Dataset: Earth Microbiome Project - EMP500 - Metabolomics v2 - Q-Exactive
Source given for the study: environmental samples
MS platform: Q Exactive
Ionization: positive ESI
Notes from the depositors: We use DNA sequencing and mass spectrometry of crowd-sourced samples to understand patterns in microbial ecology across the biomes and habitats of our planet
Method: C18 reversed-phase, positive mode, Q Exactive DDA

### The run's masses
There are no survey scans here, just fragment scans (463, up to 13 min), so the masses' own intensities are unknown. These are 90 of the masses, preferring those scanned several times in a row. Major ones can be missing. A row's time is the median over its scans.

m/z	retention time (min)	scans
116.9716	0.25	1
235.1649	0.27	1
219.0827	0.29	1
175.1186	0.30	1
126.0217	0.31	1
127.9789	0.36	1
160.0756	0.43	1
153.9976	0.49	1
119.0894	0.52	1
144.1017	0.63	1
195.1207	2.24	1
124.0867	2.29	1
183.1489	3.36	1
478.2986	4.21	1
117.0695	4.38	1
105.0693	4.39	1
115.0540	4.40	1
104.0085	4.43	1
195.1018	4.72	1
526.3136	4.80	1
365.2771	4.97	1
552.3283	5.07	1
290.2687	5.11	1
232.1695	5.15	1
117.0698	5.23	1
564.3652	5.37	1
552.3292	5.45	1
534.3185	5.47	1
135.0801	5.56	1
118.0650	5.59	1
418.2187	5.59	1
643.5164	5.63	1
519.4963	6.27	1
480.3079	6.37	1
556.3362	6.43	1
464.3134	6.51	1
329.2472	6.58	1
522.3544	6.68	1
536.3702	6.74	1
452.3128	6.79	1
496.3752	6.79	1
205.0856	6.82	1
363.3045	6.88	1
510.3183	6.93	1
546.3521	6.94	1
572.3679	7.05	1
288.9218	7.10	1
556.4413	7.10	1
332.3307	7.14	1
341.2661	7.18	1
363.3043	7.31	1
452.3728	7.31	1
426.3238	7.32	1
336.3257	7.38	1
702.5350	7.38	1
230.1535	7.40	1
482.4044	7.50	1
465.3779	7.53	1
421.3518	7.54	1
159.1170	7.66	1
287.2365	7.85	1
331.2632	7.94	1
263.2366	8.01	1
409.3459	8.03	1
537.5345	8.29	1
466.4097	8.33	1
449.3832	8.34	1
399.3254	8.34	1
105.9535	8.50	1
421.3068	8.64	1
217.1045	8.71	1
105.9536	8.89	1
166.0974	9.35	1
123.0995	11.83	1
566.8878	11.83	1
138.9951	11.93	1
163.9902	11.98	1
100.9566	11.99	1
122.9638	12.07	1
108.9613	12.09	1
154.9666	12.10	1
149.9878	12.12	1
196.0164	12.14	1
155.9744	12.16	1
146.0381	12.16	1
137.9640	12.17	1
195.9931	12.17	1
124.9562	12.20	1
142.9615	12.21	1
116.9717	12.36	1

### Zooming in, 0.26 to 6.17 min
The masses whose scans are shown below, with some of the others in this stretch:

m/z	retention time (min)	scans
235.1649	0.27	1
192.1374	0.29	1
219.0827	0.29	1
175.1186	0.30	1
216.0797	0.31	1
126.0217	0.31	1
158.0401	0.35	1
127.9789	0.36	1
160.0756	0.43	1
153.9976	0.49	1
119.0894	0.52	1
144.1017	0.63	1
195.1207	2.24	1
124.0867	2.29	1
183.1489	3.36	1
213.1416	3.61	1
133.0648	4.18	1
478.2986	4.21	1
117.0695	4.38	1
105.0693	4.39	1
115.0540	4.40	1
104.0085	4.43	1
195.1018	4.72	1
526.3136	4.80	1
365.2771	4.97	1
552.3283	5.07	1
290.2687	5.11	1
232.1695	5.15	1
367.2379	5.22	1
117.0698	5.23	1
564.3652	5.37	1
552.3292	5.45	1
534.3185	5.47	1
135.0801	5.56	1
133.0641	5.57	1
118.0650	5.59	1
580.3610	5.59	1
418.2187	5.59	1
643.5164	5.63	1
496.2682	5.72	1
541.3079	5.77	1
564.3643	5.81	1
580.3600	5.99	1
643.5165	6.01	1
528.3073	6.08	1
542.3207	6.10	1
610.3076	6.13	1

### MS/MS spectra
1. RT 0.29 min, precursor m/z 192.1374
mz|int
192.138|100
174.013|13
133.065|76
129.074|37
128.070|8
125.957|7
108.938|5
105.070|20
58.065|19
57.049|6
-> The ion is C12H18NO+. A better scan would help confirm this.
Assigned peaks:
- 58.065 C3H8N+
- 105.070 C8H9+ (C4H9NO lost)
- 133.065 C9H9O+ (C3H9N lost)
- 192.138 C12H18NO+ precursor
Candidates for C12H18NO [M]+, with the chance of each:
- (4-acetylphenyl)methyl-trimethylazanium, CC(=O)c1ccc(C[N+](C)(C)C)cc1: 42%
- trimethyl-(2-oxo-3-phenylpropyl)azanium, C[N+](C)(C)CC(=O)Cc1ccccc1: 5%
- trimethyl-(2-oxo-1-phenylpropyl)azanium, CC(=O)C(c1ccccc1)[N+](C)(C)C: 5%
- none of these: 48%

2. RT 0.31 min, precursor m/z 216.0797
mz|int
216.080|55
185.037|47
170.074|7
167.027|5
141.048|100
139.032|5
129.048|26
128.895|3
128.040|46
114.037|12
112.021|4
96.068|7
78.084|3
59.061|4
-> [M+H]+ of C8H13N3O2S; a weak lead is Ovothiol B, CNC(Cc1c(S)ncn1C)C(=O)O or something close to it. Class: Carboxylic acids and derivatives.
Assigned peaks:
- 114.037 C5H8NS+
- 129.048 C5H9N2S+ (C3H5NO2 lost)
- 139.032 C6H7N2S+ (C2H7NO2 lost)
- 141.048 C6H9N2S+ (C2H5NO2 lost)
- 167.027 C7H7N2OS+
- 170.074 C7H12N3S+ (CH2O2 lost)
- 185.037 C7H9N2O2S+ (CH5N lost)
- 216.080 C8H14N3O2S+ precursor
Candidates for C8H13N3O2S [M+H]+, with the chance of each:
- Ovothiol B, CNC(Cc1c(S)ncn1C)C(=O)O: 39%
- none of these: 61%

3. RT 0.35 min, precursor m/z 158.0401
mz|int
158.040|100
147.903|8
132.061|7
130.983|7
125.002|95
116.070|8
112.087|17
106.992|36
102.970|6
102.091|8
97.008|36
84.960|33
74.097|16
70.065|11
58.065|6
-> Probably not a sample metabolite as such: calcium adduct ion, CaC9H10+.

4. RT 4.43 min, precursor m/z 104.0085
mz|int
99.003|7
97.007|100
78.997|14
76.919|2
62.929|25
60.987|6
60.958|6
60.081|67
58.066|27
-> Formula: undetermined. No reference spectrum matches.

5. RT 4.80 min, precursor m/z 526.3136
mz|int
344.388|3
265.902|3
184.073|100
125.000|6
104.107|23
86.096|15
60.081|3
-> Tentatively the lipid PC 16:0;O (C24H48NO9P, [M+H]+).
Assigned peaks:
- 86.096 C5H12N+
- 104.107 C5H14NO+
- 125.000 C2H6O4P+
- 184.073 C5H15NO4P+

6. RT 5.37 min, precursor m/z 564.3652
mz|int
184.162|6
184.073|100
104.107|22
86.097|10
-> Likely the lipid PC 20:1 (C28H54NO8P, [M+H]+).
Assigned peaks:
- 86.097 C5H12N+
- 104.107 C5H14NO+
- 184.073 C5H15NO4P+

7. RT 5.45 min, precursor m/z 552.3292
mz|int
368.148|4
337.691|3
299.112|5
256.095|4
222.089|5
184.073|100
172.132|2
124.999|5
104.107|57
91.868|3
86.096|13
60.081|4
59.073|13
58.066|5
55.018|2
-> Tentatively the lipid LPC 18:2;O2 (C26H50NO9P, [M+H]+).
Assigned peaks:
- 58.066 C3H8N+
- 60.081 C3H10N+
- 86.096 C5H12N+
- 104.107 C5H14NO+
- 124.999 C2H6O4P+
- 184.073 C5H15NO4P+
- 222.089 C8H17NO4P+

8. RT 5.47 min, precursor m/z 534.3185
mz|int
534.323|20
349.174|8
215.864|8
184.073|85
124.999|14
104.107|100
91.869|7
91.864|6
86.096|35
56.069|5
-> Elutes with scan 7, and together they fit one molecule, C26H50NO9P, as [M+H]+ there and [M+H-H2O]+ here. From this scan alone: Likely the lipid PC 18:2 (C26H48NO8P, [M+H]+).
Assigned peaks:
- 86.096 C5H12N+
- 104.107 C5H14NO+
- 124.999 C2H6O4P+
- 184.073 C5H15NO4P+
- 534.323 C26H49NO8P+ precursor

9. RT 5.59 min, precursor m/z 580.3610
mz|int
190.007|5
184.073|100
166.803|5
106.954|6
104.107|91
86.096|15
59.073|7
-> Likely formula C28H54NO9P ([M+H]+, ion C28H55NO9P+). Class: Glycerophospholipids.
Assigned peaks:
- 86.096 C5H12N+
- 104.107 C5H14NO+
- 184.073 C5H15NO4P+

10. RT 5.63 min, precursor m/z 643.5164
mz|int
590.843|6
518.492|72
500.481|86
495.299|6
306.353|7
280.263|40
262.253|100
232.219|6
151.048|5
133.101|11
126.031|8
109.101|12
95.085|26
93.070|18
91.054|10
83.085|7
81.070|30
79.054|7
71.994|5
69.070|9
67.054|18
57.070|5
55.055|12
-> Best ion formula, uncertain: C36H72N2O5P+.
Assigned peaks:
- 55.055 C4H7+
- 57.070 C4H9+
- 67.054 C5H7+
- 69.070 C5H9+
- 79.054 C6H7+
- 81.070 C6H9+
- 83.085 C6H11+
- 91.054 C7H7+
- 93.070 C7H9+
- 95.085 C7H11+
- 109.101 C8H13+
- 126.031 C2H9NO3P+
- 133.101 C10H13+
- 262.253 C18H32N+
- 280.263 C18H34NO+
- 500.481 C34H62NO+
- 518.492 C34H64NO2+
Candidates for C36H71N2O5P [M+H]+, with the chance of each:
- CCCCCCCCCC=CCCC=CC(O)C(COP(=O)(O)CCN)NC(=O)CCCCCCCCCCCCCCC: 33%
- none of these: 67%

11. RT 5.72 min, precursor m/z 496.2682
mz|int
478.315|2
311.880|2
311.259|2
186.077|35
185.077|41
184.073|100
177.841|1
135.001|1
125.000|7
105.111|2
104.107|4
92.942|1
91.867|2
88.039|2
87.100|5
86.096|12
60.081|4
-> Tentatively the lipid LPS 16:1 (C22H42NO9P, [M+H]+).
Assigned peaks:
- 60.081 C3H10N+
- 86.096 C5H12N+
- 125.000 C2H6O4P+
- 184.073 C5H15NO4P+

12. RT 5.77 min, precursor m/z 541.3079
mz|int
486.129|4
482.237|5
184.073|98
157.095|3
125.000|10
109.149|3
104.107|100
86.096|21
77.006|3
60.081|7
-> Best ion formula, uncertain: C26H48NNaO7P+. Class: Glycerophospholipids. The selected precursor is its M+1 isotope peak.

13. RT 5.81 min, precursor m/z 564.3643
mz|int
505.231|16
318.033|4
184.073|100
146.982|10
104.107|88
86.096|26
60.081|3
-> Lipid PC 20:1 (C28H54NO8P, [M+H]+); chains and positions are not fixed.
Assigned peaks:
- 86.096 C5H12N+
- 104.107 C5H14NO+
- 184.073 C5H15NO4P+

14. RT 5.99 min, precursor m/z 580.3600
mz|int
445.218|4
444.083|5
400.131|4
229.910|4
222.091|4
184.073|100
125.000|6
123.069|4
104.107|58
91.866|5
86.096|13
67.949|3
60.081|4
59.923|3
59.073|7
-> Likely formula C28H54NO9P ([M+H]+, ion C28H55NO9P+).
Assigned peaks:
- 86.096 C5H12N+
- 104.107 C5H14NO+
- 125.000 C2H6O4P+
- 184.073 C5H15NO4P+
- 222.091 C15H12NO+

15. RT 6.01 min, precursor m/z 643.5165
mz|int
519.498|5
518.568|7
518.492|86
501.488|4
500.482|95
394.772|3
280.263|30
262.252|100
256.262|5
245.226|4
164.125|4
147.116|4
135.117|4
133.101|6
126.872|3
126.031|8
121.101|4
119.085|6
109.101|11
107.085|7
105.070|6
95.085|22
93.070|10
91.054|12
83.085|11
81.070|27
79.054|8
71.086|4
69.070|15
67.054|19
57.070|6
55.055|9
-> [M+H]+ of C36H71N2O5P; a weak lead is CCCCCCCCCC=CCCC=CC(O)C(COP(=O)(O)CCN)NC(=O)CCCCCCCCCCCCCCC or something close to it. Class: Sphingolipids.
Assigned peaks:
- 55.055 C4H7+
- 57.070 C4H9+
- 67.054 C5H7+
- 69.070 C5H9+
- 79.054 C6H7+
- 81.070 C6H9+
- 83.085 C6H11+
- 91.054 C7H7+
- 93.070 C7H9+
- 95.085 C7H11+
- 105.070 C8H9+
- 107.085 C8H11+
- 109.101 C8H13+
- 119.085 C9H11+
- 126.031 C2H9NO3P+
- 133.101 C10H13+
- 135.117 C10H15+
- 147.116 C11H15+
- 245.226 C18H29+
- 256.262 C16H34NO+
- 262.252 C18H32N+
- 280.263 C18H34NO+
- 500.482 C34H62NO+
- 518.492 C34H64NO2+
Candidates for C36H71N2O5P [M+H]+, with the chance of each:
- CCCCCCCCCC=CCCC=CC(O)C(COP(=O)(O)CCN)NC(=O)CCCCCCCCCCCCCCC: 35%
- none of these: 65%

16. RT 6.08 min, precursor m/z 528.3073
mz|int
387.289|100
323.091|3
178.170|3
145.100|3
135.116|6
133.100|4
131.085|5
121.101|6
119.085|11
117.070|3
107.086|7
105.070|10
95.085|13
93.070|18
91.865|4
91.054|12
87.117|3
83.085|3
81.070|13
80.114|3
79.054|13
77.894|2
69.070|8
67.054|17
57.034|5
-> Fragments are those of a lysophosphatidylethanolamine. Mass fits LPE 22:5, C27H46NO7P, as [M+H]+.
Assigned peaks:
- 57.034 C3H5O+
- 67.054 C5H7+
- 69.070 C5H9+
- 79.054 C6H7+
- 81.070 C6H9+
- 91.054 C7H7+
- 93.070 C7H9+
- 95.085 C7H11+
- 105.070 C8H9+
- 107.086 C8H11+
- 119.085 C9H11+
- 121.101 C9H13+
- 131.085 C10H11+
- 133.100 C10H13+
- 135.116 C10H15+
- 387.289 C25H39O3+

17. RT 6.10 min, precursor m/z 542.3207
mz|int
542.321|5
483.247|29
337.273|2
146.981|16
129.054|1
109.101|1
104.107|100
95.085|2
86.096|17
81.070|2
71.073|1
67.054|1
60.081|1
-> The ion is C26H50NNaO7P+. Class: Glycerophospholipids.
Assigned peaks:
- 86.096 C5H12N+
- 104.107 C5H14NO+
- 146.981 C2H5NaO4P+
- 483.247 C23H41NaO7P+ (C3H9N lost)
- 542.321 C26H50NNaO7P+ precursor

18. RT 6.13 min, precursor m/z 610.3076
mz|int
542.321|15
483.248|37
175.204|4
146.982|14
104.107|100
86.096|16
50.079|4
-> By mass alone: 104.107 C5H14NO+, 86.096 C5H12N+. Formula: undetermined. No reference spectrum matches.

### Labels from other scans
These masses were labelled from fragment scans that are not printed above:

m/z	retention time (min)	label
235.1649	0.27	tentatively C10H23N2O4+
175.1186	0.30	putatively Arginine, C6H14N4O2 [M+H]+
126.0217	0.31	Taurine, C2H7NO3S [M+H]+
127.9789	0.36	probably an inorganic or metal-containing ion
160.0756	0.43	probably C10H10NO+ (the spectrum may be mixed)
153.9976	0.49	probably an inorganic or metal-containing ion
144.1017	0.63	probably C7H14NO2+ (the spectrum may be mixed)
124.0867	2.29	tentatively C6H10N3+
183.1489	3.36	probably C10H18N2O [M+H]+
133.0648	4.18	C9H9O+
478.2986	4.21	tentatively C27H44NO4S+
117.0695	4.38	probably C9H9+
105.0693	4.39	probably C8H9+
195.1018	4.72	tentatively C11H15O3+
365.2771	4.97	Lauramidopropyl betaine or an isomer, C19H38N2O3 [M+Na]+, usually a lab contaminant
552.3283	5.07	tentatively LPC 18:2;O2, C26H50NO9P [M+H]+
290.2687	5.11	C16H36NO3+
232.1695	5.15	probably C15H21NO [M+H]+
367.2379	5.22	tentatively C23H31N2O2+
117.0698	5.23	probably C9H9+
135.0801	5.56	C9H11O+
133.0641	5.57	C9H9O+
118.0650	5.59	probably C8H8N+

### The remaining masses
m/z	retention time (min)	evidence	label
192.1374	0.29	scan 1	probably C12H18NO+
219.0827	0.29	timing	probably [M+2Na-H]+ of the molecule that gives 175.1186 (putatively Arginine)
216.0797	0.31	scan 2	tentatively Ovothiol B or an isomer, C8H13N3O2S [M+H]+
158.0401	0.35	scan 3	probably a calcium adduct ion
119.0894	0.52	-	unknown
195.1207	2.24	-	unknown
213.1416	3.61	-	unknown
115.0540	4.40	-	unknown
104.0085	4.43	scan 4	unknown
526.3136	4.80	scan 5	tentatively PC 16:0;O, C24H48NO9P [M+H]+
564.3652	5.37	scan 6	likely PC 20:1, C28H54NO8P [M+H]+
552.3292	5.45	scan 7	tentatively LPC 18:2;O2, C26H50NO9P [M+H]+
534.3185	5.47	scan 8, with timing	likely PC 18:2, C26H48NO8P [M+H]+, though it may just be [M+H-H2O]+ of the molecule that gives 552.3292 (tentatively LPC 18:2;O2)
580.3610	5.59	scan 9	probably C28H54NO9P [M+H]+
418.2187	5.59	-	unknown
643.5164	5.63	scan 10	tentatively C36H72N2O5P+
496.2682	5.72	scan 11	tentatively LPS 16:1, C22H42NO9P [M+H]+
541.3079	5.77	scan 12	perhaps an isotope peak of C26H48NNaO7P+
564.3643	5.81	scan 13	PC 20:1, C28H54NO8P [M+H]+
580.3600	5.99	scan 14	probably C28H54NO9P [M+H]+
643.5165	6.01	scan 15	tentatively CCCCCCCCCC=CCCC=CC(O)C(COP(=O)(O)CCN)NC(=O)CCCCCCCCCCCCCCC or an isomer, C36H71N2O5P [M+H]+
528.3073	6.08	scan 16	LPE 22:5, C27H46NO7P [M+H]+
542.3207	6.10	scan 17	C26H50NNaO7P+
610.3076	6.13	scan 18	unknown

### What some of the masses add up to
- At 0.30 min, 2 masses probably come from one molecule, putatively Arginine (C6H14N4O2): 175.1186 [M+H]+ and 219.0827 [M+2Na-H]+.